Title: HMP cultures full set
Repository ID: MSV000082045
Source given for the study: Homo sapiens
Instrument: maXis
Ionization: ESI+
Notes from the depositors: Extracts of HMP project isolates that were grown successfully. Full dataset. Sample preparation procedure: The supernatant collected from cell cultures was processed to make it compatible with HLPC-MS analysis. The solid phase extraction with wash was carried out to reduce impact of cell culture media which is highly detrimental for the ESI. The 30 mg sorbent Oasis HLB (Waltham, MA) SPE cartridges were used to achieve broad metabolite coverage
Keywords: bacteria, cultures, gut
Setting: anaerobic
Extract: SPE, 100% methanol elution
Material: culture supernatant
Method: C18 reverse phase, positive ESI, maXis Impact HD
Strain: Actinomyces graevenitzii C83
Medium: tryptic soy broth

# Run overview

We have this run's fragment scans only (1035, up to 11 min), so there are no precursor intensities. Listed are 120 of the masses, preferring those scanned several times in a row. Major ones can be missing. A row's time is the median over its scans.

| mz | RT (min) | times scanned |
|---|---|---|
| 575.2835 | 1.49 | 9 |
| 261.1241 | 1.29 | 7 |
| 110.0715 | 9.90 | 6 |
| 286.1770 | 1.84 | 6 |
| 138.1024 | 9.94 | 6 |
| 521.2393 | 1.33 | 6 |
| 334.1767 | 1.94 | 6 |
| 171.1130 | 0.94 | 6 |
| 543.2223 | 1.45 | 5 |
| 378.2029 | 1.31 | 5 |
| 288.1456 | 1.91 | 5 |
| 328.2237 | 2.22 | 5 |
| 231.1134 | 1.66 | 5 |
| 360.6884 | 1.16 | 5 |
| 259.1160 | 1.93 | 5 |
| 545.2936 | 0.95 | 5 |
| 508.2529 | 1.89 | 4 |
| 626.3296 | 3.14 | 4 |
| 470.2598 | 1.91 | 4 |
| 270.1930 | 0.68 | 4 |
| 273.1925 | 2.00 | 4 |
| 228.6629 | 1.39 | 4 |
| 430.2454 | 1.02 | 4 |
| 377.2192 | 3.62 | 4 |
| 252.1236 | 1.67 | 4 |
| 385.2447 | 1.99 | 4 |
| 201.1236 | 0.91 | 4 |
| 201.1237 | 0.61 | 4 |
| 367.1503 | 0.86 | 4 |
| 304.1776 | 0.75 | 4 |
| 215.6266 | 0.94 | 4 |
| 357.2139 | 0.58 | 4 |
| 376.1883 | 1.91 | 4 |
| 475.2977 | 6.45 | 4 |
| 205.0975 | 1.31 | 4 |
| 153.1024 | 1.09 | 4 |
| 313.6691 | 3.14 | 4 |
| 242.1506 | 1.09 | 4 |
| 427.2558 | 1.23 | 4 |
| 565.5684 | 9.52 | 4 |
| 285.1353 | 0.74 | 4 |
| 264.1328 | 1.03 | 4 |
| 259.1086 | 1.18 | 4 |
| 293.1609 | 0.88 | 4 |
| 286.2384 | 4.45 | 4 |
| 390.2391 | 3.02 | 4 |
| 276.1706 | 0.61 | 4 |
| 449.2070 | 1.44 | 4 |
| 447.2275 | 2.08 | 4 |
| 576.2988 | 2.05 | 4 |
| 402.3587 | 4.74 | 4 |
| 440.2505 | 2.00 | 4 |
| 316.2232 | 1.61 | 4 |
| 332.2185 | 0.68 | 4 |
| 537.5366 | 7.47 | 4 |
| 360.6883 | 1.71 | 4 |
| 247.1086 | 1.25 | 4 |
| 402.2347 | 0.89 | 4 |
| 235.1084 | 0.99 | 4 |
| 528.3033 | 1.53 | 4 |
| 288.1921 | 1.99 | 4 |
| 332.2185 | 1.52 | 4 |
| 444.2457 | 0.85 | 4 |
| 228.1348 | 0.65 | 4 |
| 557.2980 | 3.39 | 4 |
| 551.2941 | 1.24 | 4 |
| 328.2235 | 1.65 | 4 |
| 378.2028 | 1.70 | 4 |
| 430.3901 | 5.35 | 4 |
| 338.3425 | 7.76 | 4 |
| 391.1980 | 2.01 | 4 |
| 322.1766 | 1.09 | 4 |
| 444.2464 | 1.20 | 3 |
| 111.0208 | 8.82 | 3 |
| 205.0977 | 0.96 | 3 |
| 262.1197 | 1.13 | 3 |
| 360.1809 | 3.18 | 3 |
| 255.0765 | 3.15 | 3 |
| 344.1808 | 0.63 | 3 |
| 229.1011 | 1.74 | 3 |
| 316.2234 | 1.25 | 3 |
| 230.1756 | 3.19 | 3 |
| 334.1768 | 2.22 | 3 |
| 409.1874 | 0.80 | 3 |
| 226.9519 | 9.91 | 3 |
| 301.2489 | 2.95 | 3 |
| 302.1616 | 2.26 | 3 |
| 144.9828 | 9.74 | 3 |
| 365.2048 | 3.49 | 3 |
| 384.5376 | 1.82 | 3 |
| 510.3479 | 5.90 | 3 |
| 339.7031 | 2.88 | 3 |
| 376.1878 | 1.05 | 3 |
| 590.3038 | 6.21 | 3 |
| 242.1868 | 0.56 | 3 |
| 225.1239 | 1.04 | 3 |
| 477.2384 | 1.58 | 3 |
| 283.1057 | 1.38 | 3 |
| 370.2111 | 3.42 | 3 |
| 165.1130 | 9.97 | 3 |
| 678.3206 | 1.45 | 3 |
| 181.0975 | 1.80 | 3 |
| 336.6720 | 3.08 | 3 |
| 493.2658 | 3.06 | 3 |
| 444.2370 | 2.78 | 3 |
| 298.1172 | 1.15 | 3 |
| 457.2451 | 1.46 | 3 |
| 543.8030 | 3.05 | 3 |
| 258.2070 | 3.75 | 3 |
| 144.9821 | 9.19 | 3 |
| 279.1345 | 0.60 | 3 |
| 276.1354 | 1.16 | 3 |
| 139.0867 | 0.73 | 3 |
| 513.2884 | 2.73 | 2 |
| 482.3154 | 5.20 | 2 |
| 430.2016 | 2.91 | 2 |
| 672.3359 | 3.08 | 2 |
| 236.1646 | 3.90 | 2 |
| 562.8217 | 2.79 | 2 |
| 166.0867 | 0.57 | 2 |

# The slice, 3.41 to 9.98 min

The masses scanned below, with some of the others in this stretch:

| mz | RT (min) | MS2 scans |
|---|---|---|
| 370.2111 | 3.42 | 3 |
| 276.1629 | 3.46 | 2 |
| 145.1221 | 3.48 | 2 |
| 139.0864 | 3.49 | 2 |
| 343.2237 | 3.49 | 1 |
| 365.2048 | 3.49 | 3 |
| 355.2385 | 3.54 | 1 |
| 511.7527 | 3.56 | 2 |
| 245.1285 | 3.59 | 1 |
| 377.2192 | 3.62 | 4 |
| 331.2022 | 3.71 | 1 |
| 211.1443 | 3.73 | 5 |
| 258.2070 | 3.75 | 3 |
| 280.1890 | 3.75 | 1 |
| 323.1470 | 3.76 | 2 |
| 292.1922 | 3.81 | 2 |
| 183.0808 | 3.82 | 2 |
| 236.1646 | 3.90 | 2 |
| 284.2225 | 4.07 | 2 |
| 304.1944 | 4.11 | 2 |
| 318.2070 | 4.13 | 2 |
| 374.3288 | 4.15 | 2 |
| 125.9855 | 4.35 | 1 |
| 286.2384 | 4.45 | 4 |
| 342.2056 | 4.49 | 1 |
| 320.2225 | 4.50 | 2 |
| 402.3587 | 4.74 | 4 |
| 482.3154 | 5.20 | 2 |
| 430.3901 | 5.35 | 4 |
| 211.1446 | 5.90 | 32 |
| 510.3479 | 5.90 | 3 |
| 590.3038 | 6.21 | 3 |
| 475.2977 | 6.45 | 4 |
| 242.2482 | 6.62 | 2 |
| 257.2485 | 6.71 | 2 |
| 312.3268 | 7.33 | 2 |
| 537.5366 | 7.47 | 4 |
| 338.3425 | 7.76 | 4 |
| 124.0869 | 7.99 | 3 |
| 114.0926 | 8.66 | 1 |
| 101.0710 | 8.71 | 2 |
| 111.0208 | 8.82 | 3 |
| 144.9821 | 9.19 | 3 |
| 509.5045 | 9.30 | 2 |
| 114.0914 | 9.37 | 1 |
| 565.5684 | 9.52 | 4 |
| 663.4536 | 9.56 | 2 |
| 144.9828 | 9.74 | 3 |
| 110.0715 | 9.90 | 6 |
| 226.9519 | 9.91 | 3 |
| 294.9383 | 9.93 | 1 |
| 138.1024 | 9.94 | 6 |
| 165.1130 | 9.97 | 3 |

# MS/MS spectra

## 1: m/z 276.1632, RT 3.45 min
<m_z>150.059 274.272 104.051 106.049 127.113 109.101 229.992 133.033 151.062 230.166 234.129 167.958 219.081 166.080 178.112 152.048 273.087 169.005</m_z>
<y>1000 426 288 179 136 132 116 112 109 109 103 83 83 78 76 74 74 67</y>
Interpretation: [M+H]+ of C13H25NO3S; best candidate, uncertain: Met-C8:0, CCCCCCCC(=O)NC(CCSC)C(=O)O.
Ranked candidates for C13H25NO3S [M+H]+:
  Met-C8:0, CCCCCCCC(=O)NC(CCSC)C(=O)O (0.60)
  none of these (0.40)
Peaks:
  150.059: C5H12NO2S+ loss of C8H14O
  133.033: C5H9O2S+ loss of C8H17NO
  127.113: C8H15O+ loss of C5H11NO2S
  109.101: C8H13+ loss of C5H13NO3S
  106.049: C3H8NO3+ loss of C10H18S
  104.051: C7H6N+

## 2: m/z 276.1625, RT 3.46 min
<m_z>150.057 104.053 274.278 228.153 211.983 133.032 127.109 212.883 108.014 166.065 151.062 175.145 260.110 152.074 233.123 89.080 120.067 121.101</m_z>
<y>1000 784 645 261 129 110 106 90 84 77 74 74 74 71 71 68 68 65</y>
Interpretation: Likely Met-C8:0, CCCCCCCC(=O)NC(CCSC)C(=O)O or a close isomer (C13H25NO3S, [M+H]+). Likely class: Carboxylic acids and derivatives.
Ranked candidates for C13H25NO3S [M+H]+:
  Met-C8:0, CCCCCCCC(=O)NC(CCSC)C(=O)O (0.49)
  none of these (0.51)
Peaks:
  152.074: C5H14NO2S+ loss of C8H12O
  150.057: C5H12NO2S+ loss of C8H14O
  133.032: C5H9O2S+ loss of C8H17NO
  121.101: C9H13+
  120.067: C4H10NO3+ loss of C9H16S
  104.053: C4H10NS+ loss of C9H16O3

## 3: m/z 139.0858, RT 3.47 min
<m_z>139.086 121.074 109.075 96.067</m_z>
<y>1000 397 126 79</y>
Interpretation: Tentative composition C7H11N2O+.

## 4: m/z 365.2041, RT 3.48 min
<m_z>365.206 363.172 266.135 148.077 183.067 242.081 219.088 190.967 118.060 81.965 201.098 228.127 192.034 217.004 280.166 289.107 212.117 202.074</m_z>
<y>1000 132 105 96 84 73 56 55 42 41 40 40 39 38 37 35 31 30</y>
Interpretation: Tentative composition C17H30N2NaO5+. Another ion of the same compound would help confirm this.

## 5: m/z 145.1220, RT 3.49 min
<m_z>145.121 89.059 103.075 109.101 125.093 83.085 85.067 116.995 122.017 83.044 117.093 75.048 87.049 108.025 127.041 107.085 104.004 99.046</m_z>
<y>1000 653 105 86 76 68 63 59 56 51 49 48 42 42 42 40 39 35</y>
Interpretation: C8H17O2+; most likely C8H16O2 as [M+H]+. No structure assigned.
Ranked candidates for C8H16O2 [M+H]+:
  octanoate, CCCCCCCC(=O)O (0.38)
  Hexyl acetate, CCCCCCOC(C)=O (0.16)
  Isobutyl butyrate, CCCC(=O)OCC(C)C (0.11)
  none of these (0.35)
Peaks:
  145.121: C8H17O2+ (precursor)
  109.101: C8H13+ loss of 2 H2O
  103.075: C5H11O2+ loss of C3H6
  83.085: C6H11+ loss of C2H6O2

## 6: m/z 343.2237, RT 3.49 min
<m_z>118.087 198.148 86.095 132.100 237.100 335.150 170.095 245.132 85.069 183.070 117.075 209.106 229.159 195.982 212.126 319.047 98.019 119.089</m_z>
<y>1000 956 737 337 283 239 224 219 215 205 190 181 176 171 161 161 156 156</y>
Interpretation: Composition C17H31N2O5+; not identified further. This scan alone may not settle the call.

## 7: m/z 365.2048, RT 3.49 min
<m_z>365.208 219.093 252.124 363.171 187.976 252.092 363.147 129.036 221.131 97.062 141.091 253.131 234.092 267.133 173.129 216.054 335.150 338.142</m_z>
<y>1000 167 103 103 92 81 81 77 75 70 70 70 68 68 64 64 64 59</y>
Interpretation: Composition C17H30N2NaO5+; not identified further. Another ion of the same compound would help confirm this.

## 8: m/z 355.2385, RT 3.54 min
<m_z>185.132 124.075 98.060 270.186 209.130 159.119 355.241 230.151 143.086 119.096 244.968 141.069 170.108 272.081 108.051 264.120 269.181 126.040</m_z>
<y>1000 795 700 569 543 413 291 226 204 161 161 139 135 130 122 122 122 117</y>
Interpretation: C22H31N2O2+; most likely C22H30N2O2 as [M+H]+. No structure assigned.
Peaks:
  355.241: C22H31N2O2+ (precursor)
  270.186: C18H24NO+ loss of C4H7NO
  185.132: C14H17+ loss of C8H14N2O2
  170.108: C13H14+•
  143.086: C11H11+
  141.069: C11H9+
  124.075: C7H10NO+
  98.060: C5H8NO+

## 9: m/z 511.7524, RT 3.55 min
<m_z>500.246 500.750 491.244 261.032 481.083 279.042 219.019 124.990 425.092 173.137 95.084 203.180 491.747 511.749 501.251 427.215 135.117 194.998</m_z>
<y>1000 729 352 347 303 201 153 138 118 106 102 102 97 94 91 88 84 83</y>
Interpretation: Low-mass fragments fit 135.117 C10H15+. No formula scored well. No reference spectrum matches.

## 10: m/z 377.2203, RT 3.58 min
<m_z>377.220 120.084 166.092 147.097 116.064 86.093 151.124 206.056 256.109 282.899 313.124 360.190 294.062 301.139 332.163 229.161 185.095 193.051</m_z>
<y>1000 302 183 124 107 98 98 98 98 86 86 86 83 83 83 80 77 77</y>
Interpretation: Comes out with scan 8, and the two masses fit one molecule, C22H30N2O2, as [M+H]+ there and [M+Na]+ here. The ion is then C22H30N2NaO2+.

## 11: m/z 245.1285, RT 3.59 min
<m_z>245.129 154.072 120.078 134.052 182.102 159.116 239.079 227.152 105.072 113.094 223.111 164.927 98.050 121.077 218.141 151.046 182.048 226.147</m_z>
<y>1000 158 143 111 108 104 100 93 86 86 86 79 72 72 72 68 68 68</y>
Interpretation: C14H17N2O2+; most likely C14H16N2O2 as [M+H]+. No structure assigned.

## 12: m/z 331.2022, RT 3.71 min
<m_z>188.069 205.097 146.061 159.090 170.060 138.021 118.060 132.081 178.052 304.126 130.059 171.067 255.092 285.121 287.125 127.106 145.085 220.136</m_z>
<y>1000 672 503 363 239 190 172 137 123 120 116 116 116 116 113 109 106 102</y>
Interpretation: Tentatively Trp-C8:0, CCCCCCCC(=O)NC(Cc1c[nH]c2ccccc12)C(=O)O or a related isomer (C19H26N2O3, [M+H]+). Likely class: Carboxylic acids and derivatives.
Ranked candidates for C19H26N2O3 [M+H]+:
  Trp-C8:0, CCCCCCCC(=O)NC(Cc1c[nH]c2ccccc12)C(=O)O (0.14)
  none of these (0.86)
Peaks:
  205.097: C11H13N2O2+ loss of C8H14O
  188.069: C11H10NO2+ loss of C8H17NO
  170.060: C11H8NO+ loss of C8H19NO2
  146.061: C9H8NO+ loss of C10H19NO2
  145.085: C7H13O3+ loss of C12H14N2
  132.081: C9H10N+ loss of C10H17NO3

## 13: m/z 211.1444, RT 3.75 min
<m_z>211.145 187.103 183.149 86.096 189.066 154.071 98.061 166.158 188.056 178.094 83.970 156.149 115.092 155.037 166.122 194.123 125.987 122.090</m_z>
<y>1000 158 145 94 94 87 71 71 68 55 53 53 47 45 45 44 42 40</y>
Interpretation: C11H19N2O2+; most likely C11H18N2O2 as [M+H]+. No structure assigned.

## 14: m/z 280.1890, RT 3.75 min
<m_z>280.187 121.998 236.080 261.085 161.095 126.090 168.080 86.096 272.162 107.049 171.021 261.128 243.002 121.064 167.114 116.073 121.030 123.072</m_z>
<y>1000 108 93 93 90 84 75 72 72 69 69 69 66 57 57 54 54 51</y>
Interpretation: Composition C14H27NNaO3+; not identified further. Another ion of the same compound would help confirm this.

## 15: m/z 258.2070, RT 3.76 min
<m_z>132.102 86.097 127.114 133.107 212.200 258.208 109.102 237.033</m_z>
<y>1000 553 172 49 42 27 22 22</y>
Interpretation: C14H28NO3+; most likely C14H27NO3 as [M+H]+. No structure assigned. Likely class: Carboxylic acids and derivatives.
Ranked candidates for C14H27NO3 [M+H]+:
  Leu-C8:0, CCCCCCCC(=O)NC(CC(C)C)C(=O)O (0.14)
  3-methyl-2-(octanoylamino)pentanoic acid, CCCCCCCC(=O)NC(C(=O)O)C(C)CC (in silico) (0.06)
  none of these (0.80)
Peaks:
  258.208: C14H28NO3+ (precursor)
  212.200: C13H26NO+ loss of CH2O2
  132.102: C6H14NO2+ loss of C8H14O
  86.097: C5H12N+ loss of C9H16O3

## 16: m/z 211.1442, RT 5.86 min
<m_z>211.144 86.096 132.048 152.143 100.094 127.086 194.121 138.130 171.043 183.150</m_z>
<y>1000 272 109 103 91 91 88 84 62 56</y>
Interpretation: Composition C11H19N2O2+; not identified further.
Peaks:
  211.144: C11H19N2O2+ (precursor)
  183.150: C10H19N2O+ loss of CO
  152.143: C10H18N+ loss of CHNO2
  127.086: C6H11N2O+ loss of C5H8O
  86.096: C5H12N+ loss of C6H7NO2

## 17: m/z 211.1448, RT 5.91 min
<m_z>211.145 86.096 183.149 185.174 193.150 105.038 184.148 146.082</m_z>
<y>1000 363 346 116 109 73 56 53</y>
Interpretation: C11H19N2O2+; most likely C11H18N2O2 as [M+H]+. No structure assigned. Likely class: Carboxylic acids and derivatives.
Ranked candidates for C11H18N2O2 [M+H]+:
  Cyclo(proline-leucine), CC(C)CC1NC(=O)C2CCCN2C1=O (0.37)
  none of these (0.63)
Peaks:
  211.145: C11H19N2O2+ (precursor)
  183.149: C10H19N2O+ loss of CO
  86.096: C5H12N+ loss of C6H7NO2

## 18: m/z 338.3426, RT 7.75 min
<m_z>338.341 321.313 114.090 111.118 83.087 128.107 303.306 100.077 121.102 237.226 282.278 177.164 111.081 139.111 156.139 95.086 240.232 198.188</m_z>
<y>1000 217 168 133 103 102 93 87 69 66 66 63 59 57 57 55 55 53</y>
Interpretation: Level 3: C22H43NO | [M+H]+ | FA 22:1 amide or isomer.
Peaks:
  338.341: C22H44NO+ (precursor)
  321.313: C22H41O+ loss of NH3
  303.306: C22H39+ loss of H2O + NH3
  282.278: C18H36NO+ loss of C4H8
  240.232: C15H30NO+ loss of C7H14
  177.164: C13H21+
  156.139: C9H18NO+ loss of C13H26
  139.111: C9H15O+ loss of C13H29N
  128.107: C7H14NO+
  121.102: C9H13+
  114.090: C6H12NO+
  111.118: C8H15+
  111.081: C7H11O+
  100.077: C5H10NO+
  95.086: C7H11+
  83.087: C6H11+

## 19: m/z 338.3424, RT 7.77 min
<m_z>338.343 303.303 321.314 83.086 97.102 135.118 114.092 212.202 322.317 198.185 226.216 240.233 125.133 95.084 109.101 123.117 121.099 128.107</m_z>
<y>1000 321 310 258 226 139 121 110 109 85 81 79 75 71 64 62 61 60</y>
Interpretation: C22H44NO+; most likely C22H43NO as [M+H]+. No structure assigned. Likely class: Fatty Acyls.
Peaks:
  338.343: C22H44NO+ (precursor)
  321.314: C22H41O+ loss of NH3
  303.303: C22H39+ loss of H2O + NH3
  240.233: C15H30NO+ loss of C7H14
  226.216: C14H28NO+ loss of C8H16
  212.202: C13H26NO+ loss of C9H18
  198.185: C12H24NO+ loss of C10H20
  135.118: C10H15+
  128.107: C7H14NO+
  125.133: C9H17+
  123.117: C9H15+
  114.092: C6H12NO+
  109.101: C8H13+
  97.102: C7H13+
  83.086: C6H11+

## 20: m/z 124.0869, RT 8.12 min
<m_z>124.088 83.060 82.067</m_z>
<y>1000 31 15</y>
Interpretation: Composition C6H10N3+; not identified further.
Peaks:
  124.088: C6H10N3+ (precursor)
  83.060: C4H7N2+ loss of C2H3N

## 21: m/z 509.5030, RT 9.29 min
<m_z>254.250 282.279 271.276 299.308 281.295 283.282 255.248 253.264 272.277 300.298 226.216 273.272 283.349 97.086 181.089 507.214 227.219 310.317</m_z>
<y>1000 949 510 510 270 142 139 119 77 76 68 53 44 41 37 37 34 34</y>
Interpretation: C32H65N2O2+; most likely C32H64N2O2 as [M+H]+. No structure assigned. Likely class: Fatty Acyls.
Ranked candidates for C32H64N2O2 [M+H]+:
  N-[2-(tetradecanoylamino)ethyl]hexadecanamide, CCCCCCCCCCCCCCCC(=O)NCCNC(=O)CCCCCCCCCCCCC (0.50)
  none of these (0.50)
Peaks:
  299.308: C18H39N2O+
  282.279: C18H36NO+
  281.295: C18H37N2+
  271.276: C16H35N2O+
  254.250: C16H32NO+
  253.264: C16H33N2+
  226.216: C14H28NO+

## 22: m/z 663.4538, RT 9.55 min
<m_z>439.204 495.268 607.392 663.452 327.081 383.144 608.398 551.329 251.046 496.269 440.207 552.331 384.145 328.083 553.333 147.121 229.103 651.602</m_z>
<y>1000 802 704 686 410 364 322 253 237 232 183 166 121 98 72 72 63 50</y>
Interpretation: C42H63O4P, [M+H]+: Tris(2,4-di-tert-butylphenyl)phosphate or an isomer (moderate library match). CC(C)(C)c1ccc(OP(=O)(Oc2ccc(C(C)(C)C)cc2C(C)(C)C)Oc2ccc(C(C)(C)C)cc2C(C)(C)C)c(C(C)(C)C)c1. Belongs to Organic phosphoric acids and derivatives.
Peaks:
  663.452: C42H64O4P+ (precursor)
  607.392: C38H56O4P+ loss of C4H8
  551.329: C34H48O4P+ loss of C8H16
  495.268: C30H40O4P+ loss of C12H24
  439.204: C26H32O4P+

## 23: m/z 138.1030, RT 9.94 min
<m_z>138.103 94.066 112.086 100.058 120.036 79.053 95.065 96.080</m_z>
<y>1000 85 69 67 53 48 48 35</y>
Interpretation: C7H12N3+; most likely C7H11N3 as [M+H]+. No structure assigned.
Ranked candidates for C7H11N3 [M+H]+:
  3-(1H-pyrrol-2-yl)pyrazolidine, c1c[nH]c(C2CCNN2)c1 (0.11)
  7-methyl-3a,4,7,7a-tetrahydro-3H-imidazo[4,5-c]pyridine, CC1C=NCC2NC=NC12 (0.07)
  5-methyl-3,4,6,7-tetrahydropyrazolo[4,3-c]pyridine, CN1CCC2=C(CN=N2)C1 (0.05)
  4,5,6-trimethylpyrimidin-2-amine, Cc1nc(N)nc(C)c1C (0.05)
  none of these (0.72)
Peaks:
  138.103: C7H12N3+ (precursor)
  112.086: C5H10N3+ loss of C2H2
  96.080: C6H10N+ loss of CH2N2
  94.066: C6H8N+ loss of CH4N2
  79.053: C6H7+ loss of CH5N3

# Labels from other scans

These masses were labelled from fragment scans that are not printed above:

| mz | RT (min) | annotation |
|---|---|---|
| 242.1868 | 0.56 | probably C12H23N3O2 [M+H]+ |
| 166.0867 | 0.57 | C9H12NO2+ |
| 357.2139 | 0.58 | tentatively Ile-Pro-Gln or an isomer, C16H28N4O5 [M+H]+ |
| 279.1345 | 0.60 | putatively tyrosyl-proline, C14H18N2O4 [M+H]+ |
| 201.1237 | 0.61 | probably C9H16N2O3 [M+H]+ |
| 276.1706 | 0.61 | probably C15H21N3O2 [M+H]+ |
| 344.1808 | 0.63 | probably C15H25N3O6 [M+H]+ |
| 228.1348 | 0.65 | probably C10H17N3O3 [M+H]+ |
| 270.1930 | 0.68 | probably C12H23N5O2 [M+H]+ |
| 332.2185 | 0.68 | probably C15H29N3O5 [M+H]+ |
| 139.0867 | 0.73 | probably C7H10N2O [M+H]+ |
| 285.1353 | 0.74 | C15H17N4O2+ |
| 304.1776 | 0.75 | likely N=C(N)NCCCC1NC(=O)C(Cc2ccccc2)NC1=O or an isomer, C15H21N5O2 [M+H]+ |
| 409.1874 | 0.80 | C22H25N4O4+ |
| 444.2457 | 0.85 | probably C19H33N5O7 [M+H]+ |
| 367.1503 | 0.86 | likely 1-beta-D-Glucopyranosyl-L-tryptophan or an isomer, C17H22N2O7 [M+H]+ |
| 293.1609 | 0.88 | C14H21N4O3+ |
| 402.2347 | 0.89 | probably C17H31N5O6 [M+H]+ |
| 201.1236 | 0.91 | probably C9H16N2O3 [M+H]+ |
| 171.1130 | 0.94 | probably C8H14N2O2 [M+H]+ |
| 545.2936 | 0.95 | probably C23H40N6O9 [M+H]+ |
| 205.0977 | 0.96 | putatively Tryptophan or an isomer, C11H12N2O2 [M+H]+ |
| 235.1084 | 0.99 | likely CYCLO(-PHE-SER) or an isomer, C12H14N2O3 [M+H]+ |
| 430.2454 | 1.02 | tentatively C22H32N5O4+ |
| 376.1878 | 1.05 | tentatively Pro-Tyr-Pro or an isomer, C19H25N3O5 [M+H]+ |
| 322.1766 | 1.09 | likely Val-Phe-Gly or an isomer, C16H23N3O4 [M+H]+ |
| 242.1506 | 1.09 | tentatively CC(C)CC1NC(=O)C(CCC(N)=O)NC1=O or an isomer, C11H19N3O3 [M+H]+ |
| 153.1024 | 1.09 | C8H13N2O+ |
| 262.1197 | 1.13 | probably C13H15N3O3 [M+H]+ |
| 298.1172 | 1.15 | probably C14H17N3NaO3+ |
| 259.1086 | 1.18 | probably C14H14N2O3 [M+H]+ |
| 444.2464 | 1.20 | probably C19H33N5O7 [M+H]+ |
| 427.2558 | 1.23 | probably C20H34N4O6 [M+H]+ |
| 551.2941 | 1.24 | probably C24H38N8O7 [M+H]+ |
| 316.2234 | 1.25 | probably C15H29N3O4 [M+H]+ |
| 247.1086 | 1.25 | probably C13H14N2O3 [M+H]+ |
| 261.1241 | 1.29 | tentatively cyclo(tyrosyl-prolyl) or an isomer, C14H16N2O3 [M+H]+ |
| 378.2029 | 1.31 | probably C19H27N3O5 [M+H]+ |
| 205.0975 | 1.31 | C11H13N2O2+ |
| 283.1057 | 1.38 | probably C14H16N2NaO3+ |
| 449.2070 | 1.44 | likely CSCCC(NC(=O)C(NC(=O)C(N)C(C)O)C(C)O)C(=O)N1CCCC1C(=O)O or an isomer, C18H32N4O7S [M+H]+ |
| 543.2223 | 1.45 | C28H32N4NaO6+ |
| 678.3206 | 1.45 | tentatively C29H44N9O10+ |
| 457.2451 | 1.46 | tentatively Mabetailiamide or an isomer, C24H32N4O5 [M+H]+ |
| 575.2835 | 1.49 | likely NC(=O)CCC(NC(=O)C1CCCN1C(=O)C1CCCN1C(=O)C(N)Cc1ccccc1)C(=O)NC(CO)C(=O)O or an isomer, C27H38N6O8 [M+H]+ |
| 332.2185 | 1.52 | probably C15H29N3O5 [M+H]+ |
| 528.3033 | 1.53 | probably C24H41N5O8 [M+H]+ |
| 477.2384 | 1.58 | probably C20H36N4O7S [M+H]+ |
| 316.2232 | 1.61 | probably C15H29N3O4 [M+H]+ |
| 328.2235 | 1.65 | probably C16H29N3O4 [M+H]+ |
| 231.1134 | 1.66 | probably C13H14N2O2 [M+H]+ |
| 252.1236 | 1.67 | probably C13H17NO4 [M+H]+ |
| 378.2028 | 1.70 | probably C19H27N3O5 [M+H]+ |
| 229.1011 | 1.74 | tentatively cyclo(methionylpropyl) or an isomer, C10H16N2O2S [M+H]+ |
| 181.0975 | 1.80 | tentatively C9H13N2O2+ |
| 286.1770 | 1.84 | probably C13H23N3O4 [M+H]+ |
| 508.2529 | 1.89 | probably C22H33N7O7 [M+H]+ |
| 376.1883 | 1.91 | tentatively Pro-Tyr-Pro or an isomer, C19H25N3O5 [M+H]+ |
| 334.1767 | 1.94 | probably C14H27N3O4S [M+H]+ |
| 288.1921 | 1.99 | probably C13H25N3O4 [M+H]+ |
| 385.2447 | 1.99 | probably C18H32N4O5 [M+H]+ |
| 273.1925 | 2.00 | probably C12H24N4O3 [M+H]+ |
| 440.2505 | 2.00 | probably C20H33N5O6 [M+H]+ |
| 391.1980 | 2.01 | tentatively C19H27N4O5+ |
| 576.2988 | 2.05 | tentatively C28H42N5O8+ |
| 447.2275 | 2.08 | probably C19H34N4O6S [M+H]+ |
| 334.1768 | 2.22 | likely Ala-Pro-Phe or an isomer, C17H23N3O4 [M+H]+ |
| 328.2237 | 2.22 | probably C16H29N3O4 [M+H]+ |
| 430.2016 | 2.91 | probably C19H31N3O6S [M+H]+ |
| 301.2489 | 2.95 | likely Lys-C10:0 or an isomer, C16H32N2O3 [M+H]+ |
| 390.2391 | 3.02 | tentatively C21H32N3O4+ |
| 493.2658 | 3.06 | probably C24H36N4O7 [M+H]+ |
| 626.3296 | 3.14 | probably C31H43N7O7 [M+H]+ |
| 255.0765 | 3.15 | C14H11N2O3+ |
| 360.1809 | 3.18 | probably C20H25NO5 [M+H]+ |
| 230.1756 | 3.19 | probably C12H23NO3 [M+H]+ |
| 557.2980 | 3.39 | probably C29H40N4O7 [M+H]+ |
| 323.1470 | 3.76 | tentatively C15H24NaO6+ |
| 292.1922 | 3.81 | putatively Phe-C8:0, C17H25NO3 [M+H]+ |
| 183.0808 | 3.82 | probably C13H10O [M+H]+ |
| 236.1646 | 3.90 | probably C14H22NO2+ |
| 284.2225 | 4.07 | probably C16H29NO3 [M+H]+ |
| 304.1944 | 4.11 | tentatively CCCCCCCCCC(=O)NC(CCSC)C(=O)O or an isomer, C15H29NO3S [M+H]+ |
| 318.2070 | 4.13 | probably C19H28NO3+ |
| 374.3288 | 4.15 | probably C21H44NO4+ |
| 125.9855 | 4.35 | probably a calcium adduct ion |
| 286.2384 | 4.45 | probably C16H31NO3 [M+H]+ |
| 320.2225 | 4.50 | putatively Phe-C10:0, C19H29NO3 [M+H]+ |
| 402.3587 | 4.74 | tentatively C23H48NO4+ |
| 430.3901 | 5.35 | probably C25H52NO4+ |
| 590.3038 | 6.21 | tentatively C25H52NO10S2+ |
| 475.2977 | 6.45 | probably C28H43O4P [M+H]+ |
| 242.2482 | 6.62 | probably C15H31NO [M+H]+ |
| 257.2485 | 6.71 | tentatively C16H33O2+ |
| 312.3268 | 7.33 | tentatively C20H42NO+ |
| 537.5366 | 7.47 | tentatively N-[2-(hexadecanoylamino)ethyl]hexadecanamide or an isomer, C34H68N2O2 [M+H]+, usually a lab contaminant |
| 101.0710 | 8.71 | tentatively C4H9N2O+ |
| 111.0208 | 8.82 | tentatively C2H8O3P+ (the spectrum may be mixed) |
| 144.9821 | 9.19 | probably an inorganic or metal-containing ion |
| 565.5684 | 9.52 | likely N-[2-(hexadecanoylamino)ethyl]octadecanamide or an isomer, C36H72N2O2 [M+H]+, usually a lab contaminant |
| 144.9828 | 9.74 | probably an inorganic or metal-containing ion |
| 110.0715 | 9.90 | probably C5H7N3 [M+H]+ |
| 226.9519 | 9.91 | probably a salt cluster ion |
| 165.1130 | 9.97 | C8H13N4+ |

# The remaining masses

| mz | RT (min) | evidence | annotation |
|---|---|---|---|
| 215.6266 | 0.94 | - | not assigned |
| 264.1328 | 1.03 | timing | probably [M+Na]+ of the molecule that gives 242.1506 (tentatively CC(C)CC1NC(=O)C(CCC(N)=O)NC1=O or an isomer) |
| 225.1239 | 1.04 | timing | probably [M+H-NH3]+ of the molecule that gives 242.1506 (tentatively CC(C)CC1NC(=O)C(CCC(N)=O)NC1=O or an isomer) |
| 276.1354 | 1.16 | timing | probably [M+NH4]+ of the molecule that gives 259.1086 (C14H14N2O3) |
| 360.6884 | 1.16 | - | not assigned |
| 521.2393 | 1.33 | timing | probably [2M+H]+ of the molecule that gives 261.1241 (tentatively cyclo(tyrosyl-prolyl) or an isomer) |
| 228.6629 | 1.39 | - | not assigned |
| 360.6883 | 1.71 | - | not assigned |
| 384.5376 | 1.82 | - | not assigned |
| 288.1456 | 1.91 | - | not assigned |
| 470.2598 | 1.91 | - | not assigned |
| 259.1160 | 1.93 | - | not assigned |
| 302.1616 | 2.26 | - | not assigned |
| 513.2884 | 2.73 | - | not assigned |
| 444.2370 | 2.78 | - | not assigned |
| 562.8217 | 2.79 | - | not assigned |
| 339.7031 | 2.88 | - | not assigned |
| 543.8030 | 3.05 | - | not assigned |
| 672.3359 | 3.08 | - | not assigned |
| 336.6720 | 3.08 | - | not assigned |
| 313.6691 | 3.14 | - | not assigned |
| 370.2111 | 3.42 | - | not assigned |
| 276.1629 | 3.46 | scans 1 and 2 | likely Met-C8:0 or an isomer, C13H25NO3S [M+H]+ |
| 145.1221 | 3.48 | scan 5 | probably C8H16O2 [M+H]+ |
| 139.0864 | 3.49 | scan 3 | tentatively C7H11N2O+ |
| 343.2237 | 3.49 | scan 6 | probably C17H31N2O5+ |
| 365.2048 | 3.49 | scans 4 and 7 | tentatively C17H30N2NaO5+ |
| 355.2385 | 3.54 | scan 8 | probably C22H30N2O2 [M+H]+ |
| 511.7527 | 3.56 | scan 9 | not assigned |
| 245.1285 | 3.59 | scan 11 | probably C14H16N2O2 [M+H]+ |
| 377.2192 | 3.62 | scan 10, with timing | probably [M+Na]+ of the molecule that gives 355.2385 (C22H30N2O2) |
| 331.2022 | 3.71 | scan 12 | tentatively Trp-C8:0 or an isomer, C19H26N2O3 [M+H]+ |
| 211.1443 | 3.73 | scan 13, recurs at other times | probably C11H18N2O2 [M+H]+ (perhaps background, or a peak's tail) |
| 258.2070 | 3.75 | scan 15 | probably C14H27NO3 [M+H]+ |
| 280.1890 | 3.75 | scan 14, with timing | probably [M+Na]+ of the molecule that gives 258.2070 (C14H27NO3) |
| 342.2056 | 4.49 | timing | probably [M+Na]+ of the molecule that gives 320.2225 (putatively Phe-C10:0) |
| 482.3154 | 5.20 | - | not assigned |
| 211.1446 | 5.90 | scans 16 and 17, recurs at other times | probably C11H18N2O2 [M+H]+ (perhaps background, or a peak's tail) |
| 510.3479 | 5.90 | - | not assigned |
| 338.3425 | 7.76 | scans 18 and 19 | tentatively FA 22:1 amide or an isomer, C22H43NO [M+H]+, usually a lab contaminant |
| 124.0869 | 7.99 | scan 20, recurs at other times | C6H10N3+ (perhaps background, or a peak's tail) |
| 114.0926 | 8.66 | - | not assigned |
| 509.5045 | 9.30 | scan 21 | probably C32H64N2O2 [M+H]+ |
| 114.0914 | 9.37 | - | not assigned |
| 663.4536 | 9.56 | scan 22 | tentatively Tris(2,4-di-tert-butylphenyl)phosphate or an isomer, C42H63O4P [M+H]+, usually a lab contaminant |
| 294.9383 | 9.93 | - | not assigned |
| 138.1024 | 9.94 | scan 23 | probably C7H11N3 [M+H]+ |

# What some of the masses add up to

- At 1.09 min, 3 masses probably come from one molecule, tentatively CC(C)CC1NC(=O)C(CCC(N)=O)NC1=O or an isomer (C11H19N3O3): 242.1506 [M+H]+, 264.1328 [M+Na]+ and 225.1239 [M+H-NH3]+.
- At 1.18 min, 2 masses probably come from one molecule, C14H14N2O3: 259.1086 [M+H]+ and 276.1354 [M+NH4]+.
- At 1.29 min, 2 masses probably come from one molecule, tentatively cyclo(tyrosyl-prolyl) or an isomer (C14H16N2O3): 261.1241 [M+H]+ and 521.2393 [2M+H]+.
- At 3.54 min, 2 masses probably come from one molecule, C22H30N2O2: 355.2385 [M+H]+ and 377.2192 [M+Na]+.
- At 3.75 min, 2 masses probably come from one molecule, C14H27NO3: 258.2070 [M+H]+ and 280.1890 [M+Na]+.
- At 4.50 min, 2 masses probably come from one molecule, putatively Phe-C10:0 (C19H29NO3): 320.2225 [M+H]+ and 342.2056 [M+Na]+.